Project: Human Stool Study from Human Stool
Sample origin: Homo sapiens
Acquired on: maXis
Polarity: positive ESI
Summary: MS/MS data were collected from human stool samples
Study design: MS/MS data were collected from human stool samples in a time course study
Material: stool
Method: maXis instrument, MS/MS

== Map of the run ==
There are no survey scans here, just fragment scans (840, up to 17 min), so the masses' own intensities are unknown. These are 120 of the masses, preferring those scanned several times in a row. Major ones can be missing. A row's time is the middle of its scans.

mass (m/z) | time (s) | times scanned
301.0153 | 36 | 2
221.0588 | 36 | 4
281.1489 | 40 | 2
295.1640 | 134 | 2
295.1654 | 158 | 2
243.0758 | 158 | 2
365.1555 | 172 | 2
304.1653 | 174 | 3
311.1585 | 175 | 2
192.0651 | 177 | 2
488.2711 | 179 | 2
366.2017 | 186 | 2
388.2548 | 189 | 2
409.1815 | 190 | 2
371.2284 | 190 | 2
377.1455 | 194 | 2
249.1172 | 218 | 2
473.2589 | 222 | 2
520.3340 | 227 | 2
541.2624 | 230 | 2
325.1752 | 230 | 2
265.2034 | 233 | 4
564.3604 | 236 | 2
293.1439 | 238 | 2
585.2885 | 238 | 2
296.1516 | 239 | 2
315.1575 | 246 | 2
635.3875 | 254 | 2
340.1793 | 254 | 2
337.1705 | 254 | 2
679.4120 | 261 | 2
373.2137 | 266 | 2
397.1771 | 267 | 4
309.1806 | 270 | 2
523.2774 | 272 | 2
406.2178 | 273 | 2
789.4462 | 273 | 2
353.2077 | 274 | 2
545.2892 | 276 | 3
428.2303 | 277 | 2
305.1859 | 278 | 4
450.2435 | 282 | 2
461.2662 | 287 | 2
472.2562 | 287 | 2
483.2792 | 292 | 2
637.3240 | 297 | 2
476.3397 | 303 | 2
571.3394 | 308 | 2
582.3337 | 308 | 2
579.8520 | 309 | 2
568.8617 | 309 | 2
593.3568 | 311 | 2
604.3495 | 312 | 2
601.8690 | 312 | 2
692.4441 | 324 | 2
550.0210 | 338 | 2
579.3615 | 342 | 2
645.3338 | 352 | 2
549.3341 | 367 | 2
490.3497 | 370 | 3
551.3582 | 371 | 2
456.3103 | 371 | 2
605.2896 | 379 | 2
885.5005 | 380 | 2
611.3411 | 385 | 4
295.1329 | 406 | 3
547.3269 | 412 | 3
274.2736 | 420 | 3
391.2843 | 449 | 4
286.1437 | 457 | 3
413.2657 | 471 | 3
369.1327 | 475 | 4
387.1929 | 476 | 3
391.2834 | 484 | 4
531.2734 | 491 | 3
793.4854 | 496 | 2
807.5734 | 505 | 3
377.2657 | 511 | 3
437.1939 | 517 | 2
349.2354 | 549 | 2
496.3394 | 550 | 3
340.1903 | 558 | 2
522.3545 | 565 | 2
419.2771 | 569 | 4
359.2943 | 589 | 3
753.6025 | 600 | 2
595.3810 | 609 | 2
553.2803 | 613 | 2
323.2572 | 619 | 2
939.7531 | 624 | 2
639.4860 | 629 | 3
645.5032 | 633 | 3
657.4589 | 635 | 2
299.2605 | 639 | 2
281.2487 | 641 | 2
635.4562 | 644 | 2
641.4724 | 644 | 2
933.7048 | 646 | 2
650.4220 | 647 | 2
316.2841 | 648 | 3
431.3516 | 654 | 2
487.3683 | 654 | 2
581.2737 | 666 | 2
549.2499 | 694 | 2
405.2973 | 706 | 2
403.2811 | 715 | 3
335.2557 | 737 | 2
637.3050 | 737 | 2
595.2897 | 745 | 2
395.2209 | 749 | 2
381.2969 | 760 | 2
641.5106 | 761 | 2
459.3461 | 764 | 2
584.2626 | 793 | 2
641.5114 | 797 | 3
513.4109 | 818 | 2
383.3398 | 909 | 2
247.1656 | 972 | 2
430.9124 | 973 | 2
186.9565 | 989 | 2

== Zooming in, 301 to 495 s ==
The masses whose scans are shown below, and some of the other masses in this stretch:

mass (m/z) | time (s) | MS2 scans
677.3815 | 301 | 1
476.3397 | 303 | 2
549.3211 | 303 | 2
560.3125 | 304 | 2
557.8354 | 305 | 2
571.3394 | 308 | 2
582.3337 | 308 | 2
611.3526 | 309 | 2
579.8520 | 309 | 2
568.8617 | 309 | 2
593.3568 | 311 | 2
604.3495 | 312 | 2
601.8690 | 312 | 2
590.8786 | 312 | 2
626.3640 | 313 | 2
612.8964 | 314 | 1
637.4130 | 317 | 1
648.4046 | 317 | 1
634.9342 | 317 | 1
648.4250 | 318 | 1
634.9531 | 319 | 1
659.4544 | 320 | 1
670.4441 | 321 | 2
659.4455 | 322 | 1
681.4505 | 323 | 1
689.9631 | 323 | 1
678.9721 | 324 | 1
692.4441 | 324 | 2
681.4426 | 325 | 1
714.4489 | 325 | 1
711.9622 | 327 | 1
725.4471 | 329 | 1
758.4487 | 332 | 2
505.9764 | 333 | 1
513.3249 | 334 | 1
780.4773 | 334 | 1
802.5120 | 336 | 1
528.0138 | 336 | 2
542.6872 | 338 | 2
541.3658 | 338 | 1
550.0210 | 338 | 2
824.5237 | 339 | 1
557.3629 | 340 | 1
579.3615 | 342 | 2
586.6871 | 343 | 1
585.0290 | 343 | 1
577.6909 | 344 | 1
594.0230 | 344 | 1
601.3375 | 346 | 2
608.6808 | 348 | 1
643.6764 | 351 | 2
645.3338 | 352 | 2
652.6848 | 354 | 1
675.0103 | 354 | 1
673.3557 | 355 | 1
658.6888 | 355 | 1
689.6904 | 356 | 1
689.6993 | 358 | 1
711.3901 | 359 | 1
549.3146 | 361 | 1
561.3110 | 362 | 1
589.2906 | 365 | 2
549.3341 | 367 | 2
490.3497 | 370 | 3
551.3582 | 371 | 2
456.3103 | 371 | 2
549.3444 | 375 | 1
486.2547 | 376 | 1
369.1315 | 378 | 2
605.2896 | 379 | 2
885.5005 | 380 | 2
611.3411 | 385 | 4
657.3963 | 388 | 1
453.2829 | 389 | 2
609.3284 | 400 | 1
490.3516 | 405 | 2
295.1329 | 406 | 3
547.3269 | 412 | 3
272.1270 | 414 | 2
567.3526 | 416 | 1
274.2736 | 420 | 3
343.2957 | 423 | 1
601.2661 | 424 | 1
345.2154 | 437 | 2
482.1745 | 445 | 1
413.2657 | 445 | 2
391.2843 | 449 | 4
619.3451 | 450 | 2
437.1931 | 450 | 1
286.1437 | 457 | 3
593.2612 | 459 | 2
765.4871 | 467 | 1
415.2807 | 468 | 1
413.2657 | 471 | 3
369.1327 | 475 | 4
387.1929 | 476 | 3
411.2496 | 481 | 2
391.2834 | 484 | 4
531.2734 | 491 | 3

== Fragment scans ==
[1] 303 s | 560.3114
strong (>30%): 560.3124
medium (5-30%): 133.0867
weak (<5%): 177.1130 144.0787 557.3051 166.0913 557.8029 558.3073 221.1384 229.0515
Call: Fragments with one fitting formula: 133.0867 C6H13O3+. Commonly read as 133.0867 (polyethylene glycol unit), though other structures fit. No formula scored well. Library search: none.

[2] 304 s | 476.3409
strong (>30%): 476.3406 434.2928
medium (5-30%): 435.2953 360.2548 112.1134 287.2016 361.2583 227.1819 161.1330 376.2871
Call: Losses from the precursor: C3H6 to 434.2928. Fragments with one fitting formula: 161.1330 C12H17+. No formula scored well. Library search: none.

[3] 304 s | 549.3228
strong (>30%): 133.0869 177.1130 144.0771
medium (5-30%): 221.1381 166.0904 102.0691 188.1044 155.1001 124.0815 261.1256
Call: Fragments with one fitting formula: 133.0869 C6H13O3+. Commonly read as 133.0869 (polyethylene glycol unit), though other structures fit. No formula scored well. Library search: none.

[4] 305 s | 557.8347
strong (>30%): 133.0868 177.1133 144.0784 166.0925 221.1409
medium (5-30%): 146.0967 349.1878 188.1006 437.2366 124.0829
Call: Fragments with one fitting formula: 146.0967 C10H12N+, 133.0868 C6H13O3+. Commonly read as 133.0868 (polyethylene glycol unit), though other structures fit. No formula scored well. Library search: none.

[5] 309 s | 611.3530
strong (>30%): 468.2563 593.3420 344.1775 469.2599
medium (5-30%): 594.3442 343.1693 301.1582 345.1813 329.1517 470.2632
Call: Losses from the precursor: H2O to 593.3420. Formula candidates: C31H51N2O10+ 0.65. Assuming C31H51N2O10+: fragments: 593.3420 C31H49N2O9+, 468.2563 C24H38NO8+, 343.1693 C12H27N2O9+, 301.1582 C22H21O+. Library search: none.

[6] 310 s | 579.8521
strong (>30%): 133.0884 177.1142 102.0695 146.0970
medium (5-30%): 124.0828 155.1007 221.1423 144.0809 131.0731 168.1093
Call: Fragments with one fitting formula: 146.0970 C10H12N+, 144.0809 C10H10N+. No formula scored well. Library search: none.

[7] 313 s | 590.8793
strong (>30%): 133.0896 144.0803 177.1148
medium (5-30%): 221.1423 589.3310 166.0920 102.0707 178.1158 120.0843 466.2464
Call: Fragments with one fitting formula: 144.0803 C10H10N+. No formula scored well. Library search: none.

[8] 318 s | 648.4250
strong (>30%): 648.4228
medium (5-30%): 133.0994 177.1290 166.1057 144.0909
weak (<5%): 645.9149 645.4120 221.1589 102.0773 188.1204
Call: No formula scored well. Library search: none.

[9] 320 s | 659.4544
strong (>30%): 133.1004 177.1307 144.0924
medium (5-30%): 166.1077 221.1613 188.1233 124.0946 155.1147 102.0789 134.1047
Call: Fragments with one fitting formula: 133.1004 C10H13+. No formula scored well. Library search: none.

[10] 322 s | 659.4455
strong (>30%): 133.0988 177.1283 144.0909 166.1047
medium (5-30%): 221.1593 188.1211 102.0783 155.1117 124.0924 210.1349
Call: No formula scored well. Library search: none.

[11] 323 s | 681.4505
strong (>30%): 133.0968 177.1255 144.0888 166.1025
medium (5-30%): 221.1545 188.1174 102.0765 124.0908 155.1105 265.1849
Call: Fragments with one fitting formula: 133.0968 C5H13N2O2+. No formula scored well. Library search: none.

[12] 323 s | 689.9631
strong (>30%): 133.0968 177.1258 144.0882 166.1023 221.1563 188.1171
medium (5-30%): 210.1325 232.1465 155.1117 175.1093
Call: Fragments with one fitting formula: 133.0968 C5H13N2O2+. No formula scored well. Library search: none.

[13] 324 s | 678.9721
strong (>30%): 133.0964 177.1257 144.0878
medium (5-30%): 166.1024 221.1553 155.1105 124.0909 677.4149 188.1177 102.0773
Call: Fragments with one fitting formula: 133.0964 C5H13N2O2+. No formula scored well. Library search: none.

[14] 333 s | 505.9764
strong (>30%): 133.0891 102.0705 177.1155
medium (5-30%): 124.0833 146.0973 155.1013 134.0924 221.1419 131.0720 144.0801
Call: Fragments with one fitting formula: 146.0973 C10H12N+, 144.0801 C10H10N+. No formula scored well. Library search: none.

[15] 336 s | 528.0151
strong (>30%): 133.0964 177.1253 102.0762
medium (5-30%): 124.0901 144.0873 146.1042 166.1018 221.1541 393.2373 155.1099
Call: Fragments with one fitting formula: 133.0964 C5H13N2O2+. No formula scored well. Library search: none.

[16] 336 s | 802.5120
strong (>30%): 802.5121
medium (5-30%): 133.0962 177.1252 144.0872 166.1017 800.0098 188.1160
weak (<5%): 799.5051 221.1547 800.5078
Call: Fragments with one fitting formula: 133.0962 C5H13N2O2+. No formula scored well. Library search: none.

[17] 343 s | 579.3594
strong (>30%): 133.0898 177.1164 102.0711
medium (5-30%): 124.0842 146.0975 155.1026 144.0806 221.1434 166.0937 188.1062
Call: Fragments with one fitting formula: 146.0975 C10H12N+, 144.0806 C10H10N+. No formula scored well. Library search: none.

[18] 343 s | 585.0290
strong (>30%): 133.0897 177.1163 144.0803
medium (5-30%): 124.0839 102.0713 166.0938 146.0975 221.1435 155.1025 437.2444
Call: Fragments with one fitting formula: 146.0975 C10H12N+, 144.0803 C10H10N+. No formula scored well. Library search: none.

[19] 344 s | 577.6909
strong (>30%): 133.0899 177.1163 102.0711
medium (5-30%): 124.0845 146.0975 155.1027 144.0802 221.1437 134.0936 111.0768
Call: Fragments with one fitting formula: 146.0975 C10H12N+, 144.0802 C10H10N+. No formula scored well. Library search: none.

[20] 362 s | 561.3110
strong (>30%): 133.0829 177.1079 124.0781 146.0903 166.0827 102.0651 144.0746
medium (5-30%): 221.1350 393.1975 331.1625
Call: No formula scored well. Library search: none.

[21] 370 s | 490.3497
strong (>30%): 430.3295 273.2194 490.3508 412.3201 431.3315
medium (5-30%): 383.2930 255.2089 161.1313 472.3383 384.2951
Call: Tentative composition C29H48NO5+. A better scan would help confirm this.
Fragment ions:
  490.3508 = C29H48NO5+ precursor
  430.3295 = C27H44NO3+
  412.3201 = C27H42NO2+
  383.2930 = C26H39O2+

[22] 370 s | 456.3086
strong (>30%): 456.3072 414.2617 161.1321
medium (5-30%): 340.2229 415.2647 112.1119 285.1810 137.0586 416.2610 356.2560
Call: Losses from the precursor: C3H6 to 414.2617. Fragments with one fitting formula: 161.1321 C12H17+, 112.1119 C7H14N+. No formula scored well. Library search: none.

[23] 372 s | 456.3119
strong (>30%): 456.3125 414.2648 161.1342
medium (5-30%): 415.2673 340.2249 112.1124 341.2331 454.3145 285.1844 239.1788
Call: Losses from the precursor: C3H6 to 414.2648. Fragments with one fitting formula: 112.1124 C7H14N+. No formula scored well. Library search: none.

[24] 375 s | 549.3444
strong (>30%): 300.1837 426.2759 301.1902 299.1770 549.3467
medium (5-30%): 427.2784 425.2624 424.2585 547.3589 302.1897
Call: Likely formula C32H44N4O4 ([M+H]+, ion C32H45N4O4+). Class: Tetrapyrroles and derivatives.
Fragment ions:
  549.3467 = C32H45N4O4+ precursor
  426.2759 = C25H36N3O3+
  424.2585 = C25H34N3O3+
  301.1902 = C18H25N2O2+
  300.1837 = C18H24N2O2+•
  299.1770 = C18H23N2O2+

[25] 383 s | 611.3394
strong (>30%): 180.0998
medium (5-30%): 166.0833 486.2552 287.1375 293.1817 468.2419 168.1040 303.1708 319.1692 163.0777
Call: Likely formula C33H46N4O7 ([M+H]+, ion C33H47N4O7+). A better scan would help confirm this.
Fragment ions:
  468.2419 = C30H32N2O3+•
  319.1692 = C22H23O2+
  303.1708 = C17H23N2O3+
  293.1817 = C11H25N4O5+
  287.1375 = C16H19N2O3+

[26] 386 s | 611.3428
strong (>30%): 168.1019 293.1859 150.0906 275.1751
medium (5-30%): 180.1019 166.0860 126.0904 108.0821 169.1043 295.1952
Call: Likely formula C33H46N4O7 ([M+H]+, ion C33H47N4O7+). Class: Tetrapyrroles and derivatives.
Fragment ions:
  293.1859 = C16H25N2O3+
  275.1751 = C16H23N2O2+
  180.1019 = C10H14NO2+
  168.1019 = C9H14NO2+
  166.0860 = C9H12NO2+
  150.0906 = C9H12NO+

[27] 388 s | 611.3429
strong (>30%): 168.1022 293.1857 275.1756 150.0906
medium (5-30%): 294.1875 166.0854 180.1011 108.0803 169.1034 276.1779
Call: Likely formula C33H46N4O7 ([M+H]+, ion C33H47N4O7+).
Fragment ions:
  293.1857 = C16H25N2O3+
  275.1756 = C16H23N2O2+
  180.1011 = C10H14NO2+
  168.1022 = C9H14NO2+
  166.0854 = C9H12NO2+
  150.0906 = C9H12NO+
  108.0803 = C7H10N+

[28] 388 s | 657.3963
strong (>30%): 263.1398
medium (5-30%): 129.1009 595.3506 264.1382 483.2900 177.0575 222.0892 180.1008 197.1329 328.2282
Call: No formula scored well. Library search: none.

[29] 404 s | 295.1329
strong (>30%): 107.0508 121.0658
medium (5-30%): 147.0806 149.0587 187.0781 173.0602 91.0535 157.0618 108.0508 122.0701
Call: Tentative composition C19H19O3+. A better scan would help confirm this.
Fragment ions:
  173.0602 = C11H9O2+
  149.0587 = C9H9O2+
  147.0806 = C10H11O+
  121.0658 = C8H9O+
  91.0535 = C7H7+

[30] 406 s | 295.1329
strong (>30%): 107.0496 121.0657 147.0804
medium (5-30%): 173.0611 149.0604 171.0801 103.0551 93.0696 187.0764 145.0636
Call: Likely formula C19H18O3 ([M+H]+, ion C19H19O3+).
Fragment ions:
  187.0764 = C12H11O2+
  171.0801 = C12H11O+
  149.0604 = C9H9O2+
  147.0804 = C10H11O+
  121.0657 = C8H9O+
  107.0496 = C7H7O+
  103.0551 = C8H7+
  93.0696 = C7H9+

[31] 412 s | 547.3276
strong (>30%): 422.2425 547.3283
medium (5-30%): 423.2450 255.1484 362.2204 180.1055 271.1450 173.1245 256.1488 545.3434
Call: Likely formula C32H42N4O4 ([M+H]+, ion C32H43N4O4+). A better scan would help confirm this.
Fragment ions:
  547.3283 = C32H43N4O4+ precursor
  422.2425 = C25H32N3O3+
  271.1450 = C16H19N2O2+
  255.1484 = C16H19N2O+

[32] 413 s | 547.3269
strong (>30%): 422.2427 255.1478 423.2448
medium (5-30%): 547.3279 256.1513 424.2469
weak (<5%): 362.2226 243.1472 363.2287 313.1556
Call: Likely formula C32H42N4O4 ([M+H]+, ion C32H43N4O4+). Class: Tetrapyrroles and derivatives.
Fragment ions:
  547.3279 = C32H43N4O4+ precursor
  422.2427 = C25H32N3O3+
  362.2226 = C23H28N3O+
  255.1478 = C16H19N2O+

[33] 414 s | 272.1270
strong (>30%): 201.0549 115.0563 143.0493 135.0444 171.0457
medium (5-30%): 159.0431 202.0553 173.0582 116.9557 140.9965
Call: Composition C16H18NO3+; not identified further.

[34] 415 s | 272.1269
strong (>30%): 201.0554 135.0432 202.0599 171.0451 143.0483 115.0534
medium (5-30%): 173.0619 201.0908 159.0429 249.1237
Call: Composition C16H18NO3+; not identified further. Class: Benzodioxoles.
Fragment ions:
  201.0908 = C13H13O2+
  201.0554 = C12H9O3+
  171.0451 = C11H7O2+
  143.0483 = C10H7O+
  135.0432 = C8H7O2+
  115.0534 = C9H7+

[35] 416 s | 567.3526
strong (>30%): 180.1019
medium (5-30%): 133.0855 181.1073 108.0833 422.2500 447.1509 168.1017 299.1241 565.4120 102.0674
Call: Tentative composition C32H47N4O5+.
Ranked candidates for C32H46N4O5 [M+H]+:
  COC(=O)C(Cc1ccccc1)NC(=O)C(CC(C)C)NC(=O)C(Cc1ccccc1)NC(=O)CCCCCCN: 0.39
  not listed: 0.61
Fragment ions:
  422.2500 = C30H32NO+
  180.1019 = C10H14NO2+
  168.1017 = C9H14NO2+

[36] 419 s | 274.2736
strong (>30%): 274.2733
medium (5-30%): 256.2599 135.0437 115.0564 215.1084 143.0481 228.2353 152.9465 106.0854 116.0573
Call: Tentative composition C16H36NO2+.

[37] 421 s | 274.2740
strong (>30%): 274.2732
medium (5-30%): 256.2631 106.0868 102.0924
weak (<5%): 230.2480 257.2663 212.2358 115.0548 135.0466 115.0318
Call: Likely formula C16H35NO2 ([M+H]+, ion C16H36NO2+).
Ranked candidates:
  Lauryldiethanolamine, CCCCCCCCCCCCN(CCO)CCO as [M+H]+: 0.19
  Palmitic acid, CCCCCCCCCCCCCCCC(=O)O as [M+NH4]+: 0.12
  not listed: 0.69
Fragment ions:
  274.2732 = C16H36NO2+ precursor
  256.2631 = C16H34NO+
  230.2480 = C14H32NO+
  106.0868 = C4H12NO2+
  102.0924 = C5H12NO+

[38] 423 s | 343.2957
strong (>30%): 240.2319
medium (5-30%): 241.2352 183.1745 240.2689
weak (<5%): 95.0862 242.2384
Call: Composition C19H39N2O3+; not identified further. Class: Carboxylic acids and derivatives.
Fragment ions:
  240.2689 = C16H34N+
  240.2319 = C15H30NO+
  183.1745 = C12H23O+

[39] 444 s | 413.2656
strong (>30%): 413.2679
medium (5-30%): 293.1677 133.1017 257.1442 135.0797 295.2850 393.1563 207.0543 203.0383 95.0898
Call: Tentative composition C24H38NaO4+. A better scan would help confirm this.

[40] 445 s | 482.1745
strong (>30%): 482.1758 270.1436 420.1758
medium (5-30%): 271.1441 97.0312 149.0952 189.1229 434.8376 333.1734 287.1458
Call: Best formula C23H21F2N7O3 as [M+H]+; not identified further.
Fragment ions:
  482.1758 = C23H22F2N7O3+ precursor
  287.1458 = C18H20FO2+
  97.0312 = C5H4FN+•

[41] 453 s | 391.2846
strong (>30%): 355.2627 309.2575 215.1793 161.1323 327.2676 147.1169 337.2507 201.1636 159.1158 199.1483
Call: Putatively 12-Ketolithocholic acid (C24H38O4, [M+H]+): C(=O)(O)CCC(C)C1CCC2C3CCC4CC(O)CCC4(C)C3CC(=O)C12C Isomers are not excluded. Compound class: Steroids and steroid derivatives.
Fragment ions:
  355.2627 = C24H35O2+
  337.2507 = C24H33O+
  327.2676 = C23H35O+
  309.2575 = C23H33+
  215.1793 = C16H23+
  201.1636 = C15H21+
  199.1483 = C15H19+
  161.1323 = C12H17+
  147.1169 = C11H15+

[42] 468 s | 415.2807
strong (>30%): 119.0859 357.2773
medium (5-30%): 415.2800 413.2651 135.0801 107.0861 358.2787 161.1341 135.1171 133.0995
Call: Tentative: ChenoDeoxyCholic acid (C24H40O4, [M+Na]+), CC(CCC(=O)O)C1CCC2C3C(O)CC4CC(O)CCC4(C)C3CCC12C, or a close isomer. Alternative with the same formula: CC(CCC(=O)O)C1CCC2C3CCC4C(O)C(O)CCC4(C)C3CCC12C.
Fragment ions:
  415.2800 = C24H40NaO4+ precursor
  135.1171 = C10H15+
  119.0859 = C9H11+
  107.0861 = C8H11+

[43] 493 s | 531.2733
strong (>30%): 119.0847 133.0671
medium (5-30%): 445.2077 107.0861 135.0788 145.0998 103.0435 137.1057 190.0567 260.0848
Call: Fragments with one fitting formula: 107.0861 C8H11+. No formula scored well. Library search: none.

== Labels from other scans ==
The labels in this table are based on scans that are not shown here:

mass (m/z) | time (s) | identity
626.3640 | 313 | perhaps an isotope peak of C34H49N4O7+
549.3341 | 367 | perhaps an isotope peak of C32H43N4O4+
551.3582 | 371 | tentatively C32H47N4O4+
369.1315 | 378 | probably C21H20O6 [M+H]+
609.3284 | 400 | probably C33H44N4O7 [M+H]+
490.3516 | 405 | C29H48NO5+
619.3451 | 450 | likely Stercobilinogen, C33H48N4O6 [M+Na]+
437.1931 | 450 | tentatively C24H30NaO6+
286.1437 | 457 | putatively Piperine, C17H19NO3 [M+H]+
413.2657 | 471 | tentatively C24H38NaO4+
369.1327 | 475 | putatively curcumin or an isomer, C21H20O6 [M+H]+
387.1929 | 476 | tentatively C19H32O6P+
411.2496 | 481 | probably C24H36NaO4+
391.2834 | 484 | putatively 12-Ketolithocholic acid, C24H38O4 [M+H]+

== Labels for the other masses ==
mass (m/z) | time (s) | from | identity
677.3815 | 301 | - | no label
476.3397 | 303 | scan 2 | no label
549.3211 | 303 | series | likely an ethoxylated polymer, in a series 44.026 Da apart in neutral mass
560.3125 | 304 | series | likely an ethoxylated polymer, in a series 44.026 Da apart in neutral mass
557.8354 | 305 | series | likely an ethoxylated polymer, in a series 44.026 Da apart in neutral mass
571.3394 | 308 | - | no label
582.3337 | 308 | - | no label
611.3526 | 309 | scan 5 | no label
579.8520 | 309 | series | likely an ethoxylated polymer, in a series 44.026 Da apart in neutral mass
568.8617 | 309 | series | likely an ethoxylated polymer, in a series 44.026 Da apart in neutral mass
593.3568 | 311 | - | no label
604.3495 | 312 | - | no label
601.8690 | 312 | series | likely an ethoxylated polymer, in a series 44.026 Da apart in neutral mass
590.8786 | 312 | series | likely an ethoxylated polymer, in a series 44.026 Da apart in neutral mass
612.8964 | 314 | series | likely an ethoxylated polymer, in a series 44.026 Da apart in neutral mass
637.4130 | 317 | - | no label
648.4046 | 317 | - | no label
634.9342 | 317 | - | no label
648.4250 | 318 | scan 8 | no label
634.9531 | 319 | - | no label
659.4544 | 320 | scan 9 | no label
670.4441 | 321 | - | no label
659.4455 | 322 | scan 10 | no label
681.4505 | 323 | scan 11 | no label
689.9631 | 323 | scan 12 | no label
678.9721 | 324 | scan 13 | no label
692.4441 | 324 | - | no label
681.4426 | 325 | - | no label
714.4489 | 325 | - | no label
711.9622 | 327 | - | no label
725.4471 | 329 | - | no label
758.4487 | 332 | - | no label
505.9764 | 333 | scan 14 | no label
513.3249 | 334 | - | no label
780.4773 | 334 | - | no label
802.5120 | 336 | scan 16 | no label
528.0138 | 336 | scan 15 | no label
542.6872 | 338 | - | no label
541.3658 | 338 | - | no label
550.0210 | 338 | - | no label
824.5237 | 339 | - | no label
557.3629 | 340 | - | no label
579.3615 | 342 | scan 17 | no label
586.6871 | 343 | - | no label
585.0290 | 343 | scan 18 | no label
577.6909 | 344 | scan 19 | no label
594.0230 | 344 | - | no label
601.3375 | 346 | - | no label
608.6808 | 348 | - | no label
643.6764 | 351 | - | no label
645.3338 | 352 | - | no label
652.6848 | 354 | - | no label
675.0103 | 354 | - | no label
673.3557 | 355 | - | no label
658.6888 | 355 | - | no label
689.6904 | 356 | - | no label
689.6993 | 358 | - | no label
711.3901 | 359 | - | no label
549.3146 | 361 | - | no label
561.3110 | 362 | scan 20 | no label
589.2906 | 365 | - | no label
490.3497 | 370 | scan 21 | tentatively C29H48NO5+
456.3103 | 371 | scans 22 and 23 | no label
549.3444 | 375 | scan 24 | probably C32H44N4O4 [M+H]+
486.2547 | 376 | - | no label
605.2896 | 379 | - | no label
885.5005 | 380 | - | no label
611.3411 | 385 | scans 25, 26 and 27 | probably C33H46N4O7 [M+H]+
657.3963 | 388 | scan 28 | no label
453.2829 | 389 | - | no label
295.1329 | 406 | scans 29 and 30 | probably C19H18O3 [M+H]+
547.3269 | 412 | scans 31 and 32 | probably C32H42N4O4 [M+H]+
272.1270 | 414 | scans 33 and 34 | probably C16H18NO3+
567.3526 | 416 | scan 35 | tentatively C32H47N4O5+
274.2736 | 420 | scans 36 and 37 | probably C16H35NO2 [M+H]+
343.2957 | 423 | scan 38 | C19H39N2O3+
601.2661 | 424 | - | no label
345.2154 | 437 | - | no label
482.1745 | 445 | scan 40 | probably C23H21F2N7O3 [M+H]+
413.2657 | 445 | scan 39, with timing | probably [M+Na]+ of the molecule that gives 391.2843 (putatively 12-Ketolithocholic acid)
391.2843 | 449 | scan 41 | putatively 12-Ketolithocholic acid, C24H38O4 [M+H]+
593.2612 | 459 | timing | probably [2M+Na]+ of the molecule that gives 286.1437 (putatively Piperine)
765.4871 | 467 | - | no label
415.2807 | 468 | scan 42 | tentatively ChenoDeoxyCholic acid or an isomer, C24H40O4 [M+Na]+
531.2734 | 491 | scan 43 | no label

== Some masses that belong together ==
- At 449 s, 2 masses probably come from one molecule, putatively 12-Ketolithocholic acid (C24H38O4): 391.2843 [M+H]+ and 413.2657 [M+Na]+.
- At 457 s, 2 masses probably come from one molecule, putatively Piperine (C17H19NO3): 286.1437 [M+H]+ and 593.2612 [2M+Na]+.